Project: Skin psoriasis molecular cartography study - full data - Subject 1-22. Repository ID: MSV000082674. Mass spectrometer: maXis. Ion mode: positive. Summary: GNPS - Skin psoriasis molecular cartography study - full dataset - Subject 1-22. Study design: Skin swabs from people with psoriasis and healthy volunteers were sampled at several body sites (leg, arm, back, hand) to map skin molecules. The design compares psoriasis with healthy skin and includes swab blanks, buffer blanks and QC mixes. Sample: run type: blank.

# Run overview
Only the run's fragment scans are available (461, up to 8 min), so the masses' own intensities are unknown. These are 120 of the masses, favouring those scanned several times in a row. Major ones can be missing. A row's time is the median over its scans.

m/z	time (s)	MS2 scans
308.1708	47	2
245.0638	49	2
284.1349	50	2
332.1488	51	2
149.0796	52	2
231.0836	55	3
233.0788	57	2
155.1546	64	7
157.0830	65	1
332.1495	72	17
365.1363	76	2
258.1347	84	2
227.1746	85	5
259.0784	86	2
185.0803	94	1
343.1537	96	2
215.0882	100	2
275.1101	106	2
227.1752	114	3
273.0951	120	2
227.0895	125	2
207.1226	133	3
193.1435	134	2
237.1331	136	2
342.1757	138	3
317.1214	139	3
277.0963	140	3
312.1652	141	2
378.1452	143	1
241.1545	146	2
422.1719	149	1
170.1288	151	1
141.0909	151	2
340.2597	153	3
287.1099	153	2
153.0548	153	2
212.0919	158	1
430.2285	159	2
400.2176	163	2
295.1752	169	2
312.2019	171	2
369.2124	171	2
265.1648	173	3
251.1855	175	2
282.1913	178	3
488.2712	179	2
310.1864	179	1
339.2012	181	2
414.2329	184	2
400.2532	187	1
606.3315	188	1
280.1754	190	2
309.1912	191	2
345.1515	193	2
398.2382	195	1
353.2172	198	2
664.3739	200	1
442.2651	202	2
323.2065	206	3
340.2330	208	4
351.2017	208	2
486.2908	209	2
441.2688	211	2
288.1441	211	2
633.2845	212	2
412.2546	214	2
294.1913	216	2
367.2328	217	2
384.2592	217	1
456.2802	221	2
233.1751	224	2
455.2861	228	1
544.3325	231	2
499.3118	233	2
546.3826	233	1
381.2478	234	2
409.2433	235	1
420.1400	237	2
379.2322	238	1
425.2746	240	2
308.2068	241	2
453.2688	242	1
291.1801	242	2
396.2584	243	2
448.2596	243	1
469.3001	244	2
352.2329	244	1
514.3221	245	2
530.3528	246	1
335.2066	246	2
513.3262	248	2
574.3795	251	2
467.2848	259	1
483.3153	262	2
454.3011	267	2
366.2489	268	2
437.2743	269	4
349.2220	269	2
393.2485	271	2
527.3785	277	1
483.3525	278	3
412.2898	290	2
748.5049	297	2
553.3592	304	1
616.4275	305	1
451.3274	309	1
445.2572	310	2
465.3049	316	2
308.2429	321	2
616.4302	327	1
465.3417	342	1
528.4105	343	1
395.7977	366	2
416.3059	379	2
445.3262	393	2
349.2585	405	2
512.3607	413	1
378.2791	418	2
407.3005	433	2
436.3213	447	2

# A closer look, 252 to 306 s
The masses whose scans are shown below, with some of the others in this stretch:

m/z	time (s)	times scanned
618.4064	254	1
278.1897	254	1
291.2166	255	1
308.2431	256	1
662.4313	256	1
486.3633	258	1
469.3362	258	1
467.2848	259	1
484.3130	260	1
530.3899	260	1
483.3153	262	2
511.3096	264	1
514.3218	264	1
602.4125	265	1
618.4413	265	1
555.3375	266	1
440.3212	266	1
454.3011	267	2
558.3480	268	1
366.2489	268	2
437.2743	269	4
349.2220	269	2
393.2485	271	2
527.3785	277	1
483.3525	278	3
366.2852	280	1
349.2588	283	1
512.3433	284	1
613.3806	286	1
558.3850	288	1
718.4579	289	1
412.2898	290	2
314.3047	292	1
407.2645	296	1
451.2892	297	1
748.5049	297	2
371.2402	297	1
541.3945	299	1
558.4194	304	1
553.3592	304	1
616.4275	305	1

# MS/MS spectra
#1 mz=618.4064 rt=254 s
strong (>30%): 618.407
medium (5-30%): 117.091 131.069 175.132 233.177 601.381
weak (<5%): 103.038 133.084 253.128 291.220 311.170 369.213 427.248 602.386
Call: Mass differences fit NH3 to 601.381.

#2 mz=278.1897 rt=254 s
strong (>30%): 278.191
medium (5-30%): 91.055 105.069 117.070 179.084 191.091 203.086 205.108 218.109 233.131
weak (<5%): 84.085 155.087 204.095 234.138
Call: Composition C20H24N+; not identified further. Estimated probability 0.97. Class: Dibenzocycloheptenes. A better scan would help confirm this.
Annotated peaks: m/z 278.191 precursor; m/z 233.131 C18H17+ (C2H7N lost); m/z 218.109 C17H14+•; m/z 117.070 C9H9+; m/z 105.069 C8H9+; m/z 91.055 C7H7+

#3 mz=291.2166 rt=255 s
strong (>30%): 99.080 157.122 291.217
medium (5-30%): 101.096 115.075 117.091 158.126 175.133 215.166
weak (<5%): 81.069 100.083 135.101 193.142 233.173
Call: Likely formula C15H30O5 ([M+H]+, ion C15H31O5+). Estimated probability 0.88.
Annotated peaks: m/z 291.217 precursor; m/z 215.166 C12H23O3+ (C3H8O2 lost); m/z 157.122 C9H17O2+; m/z 117.091 C6H13O2+; m/z 115.075 C6H11O2+; m/z 101.096 C6H13O+; m/z 99.080 C6H11O+

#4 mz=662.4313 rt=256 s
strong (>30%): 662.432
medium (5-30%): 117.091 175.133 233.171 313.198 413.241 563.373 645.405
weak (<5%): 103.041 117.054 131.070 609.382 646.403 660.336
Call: Mass differences fit NH3 to 645.405. Low-mass fragments fit 117.054 C5H9O3+.

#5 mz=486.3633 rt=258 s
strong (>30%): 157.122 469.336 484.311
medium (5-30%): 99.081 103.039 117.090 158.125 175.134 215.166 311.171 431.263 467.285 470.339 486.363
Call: Best ion formula, uncertain: C23H52NO9+. Another ion of the same compound would help confirm this. Estimated probability 0.80.
Annotated peaks: m/z 486.363 precursor; m/z 469.336 C23H49O9+ (NH3 lost); m/z 215.166 C15H21N+•; m/z 157.122 C9H17O2+; m/z 117.090 C6H13O2+; m/z 103.039 C4H7O3+; m/z 99.081 C6H11O+

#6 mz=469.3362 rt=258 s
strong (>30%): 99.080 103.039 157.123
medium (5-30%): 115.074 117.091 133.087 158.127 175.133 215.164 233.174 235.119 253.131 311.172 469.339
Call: Likely formula C23H48O9 ([M+H]+, ion C23H49O9+). Estimated probability 0.81.
Annotated peaks: m/z 469.339 precursor; m/z 233.174 C12H25O4+; m/z 215.164 C12H23O3+; m/z 157.123 C9H17O2+; m/z 117.091 C6H13O2+; m/z 115.074 C6H11O2+; m/z 103.039 C4H7O3+; m/z 99.080 C6H11O+

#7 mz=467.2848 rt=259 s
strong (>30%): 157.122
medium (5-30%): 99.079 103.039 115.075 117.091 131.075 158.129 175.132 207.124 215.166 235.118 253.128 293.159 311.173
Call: Likely formula C22H42O10 ([M+H]+, ion C22H43O10+). Estimated probability 0.94.
Annotated peaks: m/z 293.159 C13H25O7+; m/z 253.128 C10H21O7+; m/z 235.118 C10H19O6+; m/z 207.124 C9H19O5+; m/z 157.122 C9H17O2+; m/z 117.091 C6H13O2+; m/z 115.075 C6H11O2+; m/z 103.039 C4H7O3+

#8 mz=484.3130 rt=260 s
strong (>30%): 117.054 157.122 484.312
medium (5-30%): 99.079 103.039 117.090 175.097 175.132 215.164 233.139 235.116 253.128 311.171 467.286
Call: Comes out with scan 7, and the two masses fit one molecule, C22H42O10, as [M+H]+ there and [M+NH4]+ here. From this scan alone: Tentative formulas, best first: C22H46NO10+ 0.61. Top candidate: [M+NH4]+ of C22H42O10. Under C22H46NO10+: assigned product ions: 467.286 C22H43O10+, 311.171 C13H27O8+, 253.128 C10H21O7+, 235.116 C10H19O6+, 233.139 C11H21O5+, 215.164 C12H23O3+, 175.097 C8H15O4+, 157.122 C9H17O2+, 117.090 C6H13O2+, 117.054 C5H9O3+, 103.039 C4H7O3+, 99.079 C6H11O+. Mass differences fit NH3 to 467.286.

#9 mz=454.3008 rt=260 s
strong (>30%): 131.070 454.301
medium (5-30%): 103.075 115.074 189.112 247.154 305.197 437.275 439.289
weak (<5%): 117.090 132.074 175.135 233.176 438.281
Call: Likely formula C21H40O9 ([M+NH4]+, ion C21H44NO9+). Estimated probability 0.86.
Annotated peaks: m/z 454.301 precursor; m/z 437.275 C21H41O9+ (NH3 lost); m/z 305.197 C15H29O6+; m/z 247.154 C12H23O5+; m/z 189.112 C9H17O4+; m/z 117.090 C6H13O2+; m/z 115.074 C6H11O2+; m/z 103.075 C5H11O2+

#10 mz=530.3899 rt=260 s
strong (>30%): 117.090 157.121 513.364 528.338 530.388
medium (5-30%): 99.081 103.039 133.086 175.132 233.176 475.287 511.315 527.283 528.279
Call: Best ion formula, uncertain: C25H56NO10+. The call may need more than this one scan. Estimated probability 0.60.
Annotated peaks: m/z 530.388 precursor; m/z 513.364 C25H53O10+ (NH3 lost); m/z 233.176 C12H25O4+; m/z 157.121 C9H17O2+; m/z 133.086 C6H13O3+; m/z 117.090 C6H13O2+; m/z 103.039 C4H7O3+; m/z 99.081 C6H11O+

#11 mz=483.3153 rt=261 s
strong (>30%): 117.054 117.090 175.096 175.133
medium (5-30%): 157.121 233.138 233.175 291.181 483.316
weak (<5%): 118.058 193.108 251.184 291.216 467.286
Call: Likely formula C23H46O10 ([M+H]+, ion C23H47O10+). Estimated probability 0.98.
Annotated peaks: m/z 483.316 precursor; m/z 467.286 C22H43O10+ (CH4 lost); m/z 291.216 C15H31O5+; m/z 291.181 C14H27O6+; m/z 233.175 C12H25O4+; m/z 233.138 C11H21O5+; m/z 175.096 C8H15O4+; m/z 157.121 C9H17O2+; m/z 117.090 C6H13O2+; m/z 117.054 C5H9O3+
Chance of each structure for C23H46O10 [M+H]+: CC(O)COC(C)COC(C)COC(C)COC(C)COC(C)COC(C)COCC(=O)O (in silico): 0.06; CC(CO)OCC(C)OCC(C)OCC(C)OCC(C)OCC(C)OCC(C)OCC(=O)O (in silico): 0.04; none of these: 0.90

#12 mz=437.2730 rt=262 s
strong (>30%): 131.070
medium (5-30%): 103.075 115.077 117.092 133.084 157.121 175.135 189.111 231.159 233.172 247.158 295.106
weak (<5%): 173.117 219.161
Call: Appears at about the same time as scan 9, and together they fit one molecule, C21H40O9, as [M+NH4]+ there and [M+H]+ here. So this ion is probably C21H41O9+.
Annotated peaks: m/z 231.159 C12H23O4+; m/z 219.161 C11H23O4+; m/z 189.111 C9H17O4+; m/z 157.121 C9H17O2+; m/z 117.092 C6H13O2+; m/z 103.075 C5H11O2+

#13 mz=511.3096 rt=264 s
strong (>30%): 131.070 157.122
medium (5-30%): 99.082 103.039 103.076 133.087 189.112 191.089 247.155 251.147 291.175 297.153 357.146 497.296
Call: Likely formula C24H46O11 ([M+H]+, ion C24H47O11+). Estimated probability 0.83.
Annotated peaks: m/z 497.296 C23H45O11+ (CH2 lost); m/z 297.153 C12H25O8+; m/z 251.147 C11H23O6+; m/z 247.155 C12H23O5+; m/z 189.112 C9H17O4+; m/z 157.122 C9H17O2+; m/z 103.076 C5H11O2+; m/z 103.039 C4H7O3+

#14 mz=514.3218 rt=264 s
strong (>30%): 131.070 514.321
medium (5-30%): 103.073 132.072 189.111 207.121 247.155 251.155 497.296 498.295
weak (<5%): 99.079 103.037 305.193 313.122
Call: Mass differences fit NH3 to 497.296.

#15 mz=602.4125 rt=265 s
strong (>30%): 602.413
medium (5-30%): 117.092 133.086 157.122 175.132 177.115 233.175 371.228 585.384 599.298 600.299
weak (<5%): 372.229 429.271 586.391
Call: Tentative formulas, best first: C28H60NO12+ 0.21. Mass differences fit NH3 to 585.384. Low-mass fragments fit 117.092 C6H13O2+.

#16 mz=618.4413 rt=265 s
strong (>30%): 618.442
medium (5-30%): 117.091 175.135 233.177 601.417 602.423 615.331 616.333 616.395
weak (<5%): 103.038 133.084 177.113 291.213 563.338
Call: Mass differences fit NH3 to 601.417. Low-mass fragments fit 103.038 C4H7O3+.

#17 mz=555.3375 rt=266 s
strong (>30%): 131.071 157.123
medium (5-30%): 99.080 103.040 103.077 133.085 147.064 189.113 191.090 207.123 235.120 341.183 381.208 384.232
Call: Likely formula C26H50O12 ([M+H]+, ion C26H51O12+). Estimated probability 0.84.
Annotated peaks: m/z 207.123 C9H19O5+; m/z 191.090 C8H15O5+; m/z 189.113 C9H17O4+; m/z 157.123 C9H17O2+; m/z 133.085 C6H13O3+; m/z 99.080 C6H11O+

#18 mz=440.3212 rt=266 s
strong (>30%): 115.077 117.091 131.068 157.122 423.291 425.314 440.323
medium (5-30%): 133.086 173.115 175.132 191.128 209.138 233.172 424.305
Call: Low-mass fragments fit 133.086 C6H13O3+. Often a marker: 133.086 (polyethylene glycol unit); isomers are possible.

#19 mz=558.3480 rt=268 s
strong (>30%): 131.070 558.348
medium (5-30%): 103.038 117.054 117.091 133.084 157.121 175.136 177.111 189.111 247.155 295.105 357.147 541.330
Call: Low-mass fragments fit 117.054 C5H9O3+, 103.038 C4H7O3+.

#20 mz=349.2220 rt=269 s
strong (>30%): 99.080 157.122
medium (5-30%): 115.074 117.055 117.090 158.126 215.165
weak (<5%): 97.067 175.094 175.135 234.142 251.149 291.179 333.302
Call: Best ion formula, uncertain: C17H33O7+. Estimated probability 0.69.
Annotated peaks: m/z 251.149 C11H23O6+ (C6H10O lost); m/z 215.165 C12H23O3+; m/z 157.122 C9H17O2+; m/z 117.090 C6H13O2+; m/z 117.055 C5H9O3+; m/z 115.074 C6H11O2+; m/z 99.080 C6H11O+

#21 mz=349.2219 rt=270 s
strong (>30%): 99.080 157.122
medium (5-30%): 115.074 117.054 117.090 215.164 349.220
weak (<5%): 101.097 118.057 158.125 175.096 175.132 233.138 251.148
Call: Best ion formula, uncertain: C17H33O7+. Estimated probability 0.69.
Annotated peaks: m/z 349.220 precursor; m/z 251.148 C11H23O6+ (C6H10O lost); m/z 233.138 C11H21O5+; m/z 215.164 C12H23O3+; m/z 157.122 C9H17O2+; m/z 117.090 C6H13O2+; m/z 117.054 C5H9O3+; m/z 115.074 C6H11O2+; m/z 101.097 C6H13O+; m/z 99.080 C6H11O+

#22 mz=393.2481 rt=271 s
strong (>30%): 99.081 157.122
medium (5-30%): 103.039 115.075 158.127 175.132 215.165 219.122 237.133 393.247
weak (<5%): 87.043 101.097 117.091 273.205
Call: Likely formula C19H36O8 ([M+H]+, ion C19H37O8+). Estimated probability 0.78.
Annotated peaks: m/z 393.247 precursor; m/z 273.205 C15H29O4+; m/z 237.133 C10H21O6+; m/z 219.122 C10H19O5+; m/z 215.165 C12H23O3+; m/z 157.122 C9H17O2+; m/z 117.091 C6H13O2+; m/z 115.075 C6H11O2+; m/z 103.039 C4H7O3+; m/z 101.097 C6H13O+; m/z 99.081 C6H11O+; m/z 87.043 C4H7O2+

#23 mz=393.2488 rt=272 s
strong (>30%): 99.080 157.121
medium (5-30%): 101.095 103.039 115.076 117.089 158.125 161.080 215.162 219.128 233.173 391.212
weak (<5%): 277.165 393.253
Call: Likely formula C19H36O8 ([M+H]+, ion C19H37O8+). Estimated probability 0.77.
Annotated peaks: m/z 277.165 C13H25O6+; m/z 233.173 C12H25O4+; m/z 161.080 C7H13O4+; m/z 157.121 C9H17O2+; m/z 115.076 C6H11O2+; m/z 103.039 C4H7O3+; m/z 99.080 C6H11O+

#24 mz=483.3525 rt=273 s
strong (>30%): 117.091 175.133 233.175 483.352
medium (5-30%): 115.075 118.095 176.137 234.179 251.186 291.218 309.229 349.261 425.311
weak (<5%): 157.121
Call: Tentatively PPG (8), CC(O)COC(C)COC(C)COC(C)COC(C)COC(C)COC(C)COC(C)CO (C24H50O9, [M+H]+). Estimated probability 0.60.
Annotated peaks: m/z 483.352 precursor; m/z 425.311 C21H45O8+ (C3H6O lost); m/z 309.229 C15H33O6+; m/z 291.218 C15H31O5+; m/z 251.186 C12H27O5+; m/z 233.175 C12H25O4+; m/z 117.091 C6H13O2+; m/z 115.075 C6H11O2+
Chance of each structure for C24H50O9 [M+H]+: PPG (8), CC(O)COC(C)COC(C)COC(C)COC(C)COC(C)COC(C)COC(C)CO: 0.60; CC(O)COC(C)COC(C)COC(C)COCC(C)OCC(C)OCC(C)OCC(C)O: 0.06; OCCCOCCCOCCCOCCCOCCCOCCCOCCCOCCCO: 0.06; none of these: 0.28

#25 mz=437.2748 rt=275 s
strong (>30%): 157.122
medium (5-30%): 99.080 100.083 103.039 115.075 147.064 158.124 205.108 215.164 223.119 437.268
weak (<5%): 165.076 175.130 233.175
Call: This mass peaks at the same time as that of scan 9, and the two masses fit one molecule, C21H40O9, as [M+NH4]+ there and [M+H]+ here. So this ion is probably C21H41O9+.
Annotated peaks: m/z 233.175 C12H25O4+; m/z 223.119 C9H19O6+; m/z 215.164 C12H23O3+; m/z 205.108 C9H17O5+; m/z 165.076 C6H13O5+; m/z 157.122 C9H17O2+; m/z 147.064 C6H11O4+; m/z 115.075 C6H11O2+; m/z 103.039 C4H7O3+; m/z 99.080 C6H11O+
Chance of each structure for C21H40O9 [M+H]+: C=CCOCC(C)OCC(C)OCC(C)OCC(C)OCCOCCOCC(=O)O (in silico): 0.10; none of these: 0.90

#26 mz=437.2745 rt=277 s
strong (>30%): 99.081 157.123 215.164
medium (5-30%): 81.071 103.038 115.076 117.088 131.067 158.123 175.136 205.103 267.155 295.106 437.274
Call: This mass peaks at the same time as that of scan 9, and the two masses fit one molecule, C21H40O9, as [M+NH4]+ there and [M+H]+ here. The ion is then C21H41O9+.
Annotated peaks: m/z 437.274 precursor; m/z 215.164 C12H23O3+; m/z 157.123 C9H17O2+; m/z 115.076 C6H11O2+; m/z 103.038 C4H7O3+; m/z 99.081 C6H11O+

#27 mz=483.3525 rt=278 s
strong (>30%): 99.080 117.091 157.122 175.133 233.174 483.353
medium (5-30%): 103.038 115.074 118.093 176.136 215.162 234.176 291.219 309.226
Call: Tentatively PPG (8), CC(O)COC(C)COC(C)COC(C)COC(C)COC(C)COC(C)COC(C)CO (C24H50O9, [M+H]+). Estimated probability 0.59. Class: Organooxygen compounds.
Annotated peaks: m/z 483.353 precursor; m/z 309.226 C15H33O6+; m/z 233.174 C12H25O4+; m/z 157.122 C9H17O2+; m/z 117.091 C6H13O2+; m/z 115.074 C6H11O2+; m/z 103.038 C4H7O3+; m/z 99.080 C6H11O+
Chance of each structure for C24H50O9 [M+H]+: PPG (8), CC(O)COC(C)COC(C)COC(C)COC(C)COC(C)COC(C)COC(C)CO: 0.59; CC(O)COC(C)COC(C)COC(C)COCC(C)OCC(C)OCC(C)OCC(C)O: 0.06; OCCCOCCCOCCCOCCCOCCCOCCCOCCCOCCCO: 0.06; none of these: 0.29

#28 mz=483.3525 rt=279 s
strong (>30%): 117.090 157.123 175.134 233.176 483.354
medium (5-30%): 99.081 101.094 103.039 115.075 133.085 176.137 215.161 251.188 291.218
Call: Tentatively PPG (8), CC(O)COC(C)COC(C)COC(C)COC(C)COC(C)COC(C)COC(C)CO (C24H50O9, [M+H]+). Estimated probability 0.59. Class: Organooxygen compounds.
Annotated peaks: m/z 483.354 precursor; m/z 291.218 C15H31O5+; m/z 233.176 C12H25O4+; m/z 157.123 C9H17O2+; m/z 133.085 C6H13O3+; m/z 117.090 C6H13O2+; m/z 115.075 C6H11O2+; m/z 103.039 C4H7O3+; m/z 99.081 C6H11O+
Chance of each structure for C24H50O9 [M+H]+: PPG (8), CC(O)COC(C)COC(C)COC(C)COC(C)COC(C)COC(C)COC(C)CO: 0.59; CC(O)COC(C)COC(C)COC(C)COCC(C)OCC(C)OCC(C)OCC(C)O: 0.06; OCCCOCCCOCCCOCCCOCCCOCCCOCCCOCCCO: 0.06; none of these: 0.29

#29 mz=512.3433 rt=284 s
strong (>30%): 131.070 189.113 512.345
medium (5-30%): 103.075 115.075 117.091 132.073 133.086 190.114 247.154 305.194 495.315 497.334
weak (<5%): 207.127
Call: Best ion formula, uncertain: C24H50NO10+. Estimated probability 0.51.
Annotated peaks: m/z 512.345 precursor; m/z 495.315 C24H47O10+ (NH3 lost); m/z 305.194 C15H29O6+; m/z 247.154 C12H23O5+; m/z 189.113 C12H15NO+•; m/z 133.086 C6H13O3+; m/z 117.091 C6H13O2+; m/z 115.075 C6H11O2+; m/z 103.075 C5H11O2+

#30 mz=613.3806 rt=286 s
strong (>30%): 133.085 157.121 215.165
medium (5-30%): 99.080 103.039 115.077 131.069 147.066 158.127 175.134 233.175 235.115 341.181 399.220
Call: Likely formula C29H56O13 ([M+H]+, ion C29H57O13+). Estimated probability 0.94.
Annotated peaks: m/z 399.220 C17H35O10+; m/z 341.181 C14H29O9+; m/z 233.175 C12H25O4+; m/z 215.165 C12H23O3+; m/z 147.066 C6H11O4+; m/z 133.085 C6H13O3+; m/z 103.039 C4H7O3+; m/z 99.080 C6H11O+

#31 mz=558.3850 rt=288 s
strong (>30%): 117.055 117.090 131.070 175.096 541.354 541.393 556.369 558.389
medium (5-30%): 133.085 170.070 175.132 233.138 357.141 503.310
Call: Likely formula C26H52O11 ([M+NH4]+, ion C26H56NO11+). A better scan would help confirm this. Estimated probability 0.91.
Annotated peaks: m/z 558.389 precursor; m/z 541.354 C26H53O11+ (NH3 lost); m/z 233.138 C11H21O5+; m/z 175.096 C8H15O4+; m/z 133.085 C6H13O3+; m/z 117.090 C6H13O2+; m/z 117.055 C5H9O3+

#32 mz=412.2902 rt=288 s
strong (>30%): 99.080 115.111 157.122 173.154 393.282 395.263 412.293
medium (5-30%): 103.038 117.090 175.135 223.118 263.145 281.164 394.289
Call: Mass differences fit NH3 to 395.263. Low-mass fragments fit 103.038 C4H7O3+.

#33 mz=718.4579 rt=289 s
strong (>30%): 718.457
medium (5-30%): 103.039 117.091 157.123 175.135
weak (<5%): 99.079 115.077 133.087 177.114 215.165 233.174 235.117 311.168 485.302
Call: Low-mass fragments fit 157.123 C9H17O2+, 103.039 C4H7O3+.

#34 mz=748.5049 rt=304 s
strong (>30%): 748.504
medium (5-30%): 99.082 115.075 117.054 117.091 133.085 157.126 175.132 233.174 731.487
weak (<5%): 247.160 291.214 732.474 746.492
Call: Low-mass fragments fit 117.054 C5H9O3+.

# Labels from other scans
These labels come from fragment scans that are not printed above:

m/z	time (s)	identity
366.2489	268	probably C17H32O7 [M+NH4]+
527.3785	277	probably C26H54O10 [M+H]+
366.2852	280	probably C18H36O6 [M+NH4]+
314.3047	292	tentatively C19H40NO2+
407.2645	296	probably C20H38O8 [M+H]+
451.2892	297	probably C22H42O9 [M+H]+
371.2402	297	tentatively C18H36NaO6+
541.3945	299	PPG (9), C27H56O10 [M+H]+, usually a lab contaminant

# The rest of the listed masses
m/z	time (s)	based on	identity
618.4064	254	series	likely a PEG-type polymer or detergent, in a series 44.026 Da apart in neutral mass
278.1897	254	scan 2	probably C20H24N+
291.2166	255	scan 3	probably C15H30O5 [M+H]+
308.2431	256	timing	probably [M+NH4]+ of the molecule that gives 291.2166 (C15H30O5)
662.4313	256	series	likely a PEG-type polymer or detergent, in a series 44.026 Da apart in neutral mass
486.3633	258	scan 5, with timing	probably [M+NH4]+ of the molecule that gives 469.3362 (C23H48O9)
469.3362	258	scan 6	probably C23H48O9 [M+H]+
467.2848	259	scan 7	probably C22H42O10 [M+H]+
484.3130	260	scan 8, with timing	probably [M+NH4]+ of the molecule that gives 467.2848 (C22H42O10)
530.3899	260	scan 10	tentatively C25H56NO10+
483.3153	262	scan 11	probably C23H46O10 [M+H]+
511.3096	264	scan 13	probably C24H46O11 [M+H]+
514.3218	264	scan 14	no label
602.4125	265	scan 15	no label
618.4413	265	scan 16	no label
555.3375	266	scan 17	probably C26H50O12 [M+H]+
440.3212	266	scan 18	no label
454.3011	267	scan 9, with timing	probably [M+NH4]+ of the molecule that gives 437.2743 (C21H40O9)
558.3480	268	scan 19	no label
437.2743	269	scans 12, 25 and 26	probably C21H40O9 [M+H]+
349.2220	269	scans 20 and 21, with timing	probably [M+H]+ of the molecule that gives 366.2489 (C17H32O7)
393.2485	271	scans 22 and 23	probably C19H36O8 [M+H]+
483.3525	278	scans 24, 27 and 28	tentatively PPG (8), C24H50O9 [M+H]+, usually a lab contaminant
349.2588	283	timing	probably [M+H]+ of the molecule that gives 366.2852 (C18H36O6)
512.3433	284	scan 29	tentatively C24H50NO10+
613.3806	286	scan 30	probably C29H56O13 [M+H]+
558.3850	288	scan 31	probably C26H52O11 [M+NH4]+
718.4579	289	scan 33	no label
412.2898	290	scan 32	no label
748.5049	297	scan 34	no label
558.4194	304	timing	probably [M+NH4]+ of the molecule that gives 541.3945 (PPG (9)), usually a lab contaminant
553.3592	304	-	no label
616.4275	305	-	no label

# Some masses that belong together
- At 255 s, 2 masses probably come from one molecule, C15H30O5: 291.2166 [M+H]+ and 308.2431 [M+NH4]+.
- At 258 s, 2 masses probably come from one molecule, C23H48O9: 469.3362 [M+H]+ and 486.3633 [M+NH4]+.
- At 259 s, 2 masses probably come from one molecule, C22H42O10: 467.2848 [M+H]+ and 484.3130 [M+NH4]+.
- At 268 s, 2 masses probably come from one molecule, C17H32O7: 366.2489 [M+NH4]+ and 349.2220 [M+H]+.
- At 269 s, 2 masses probably come from one molecule, C21H40O9: 437.2743 [M+H]+ and 454.3011 [M+NH4]+.
- At 280 s, 2 masses probably come from one molecule, C18H36O6: 366.2852 [M+NH4]+ and 349.2588 [M+H]+.
- At 299 s, 2 masses probably come from one molecule, PPG (9) (C27H56O10), usually a lab contaminant: 541.3945 [M+H]+ and 558.4194 [M+NH4]+.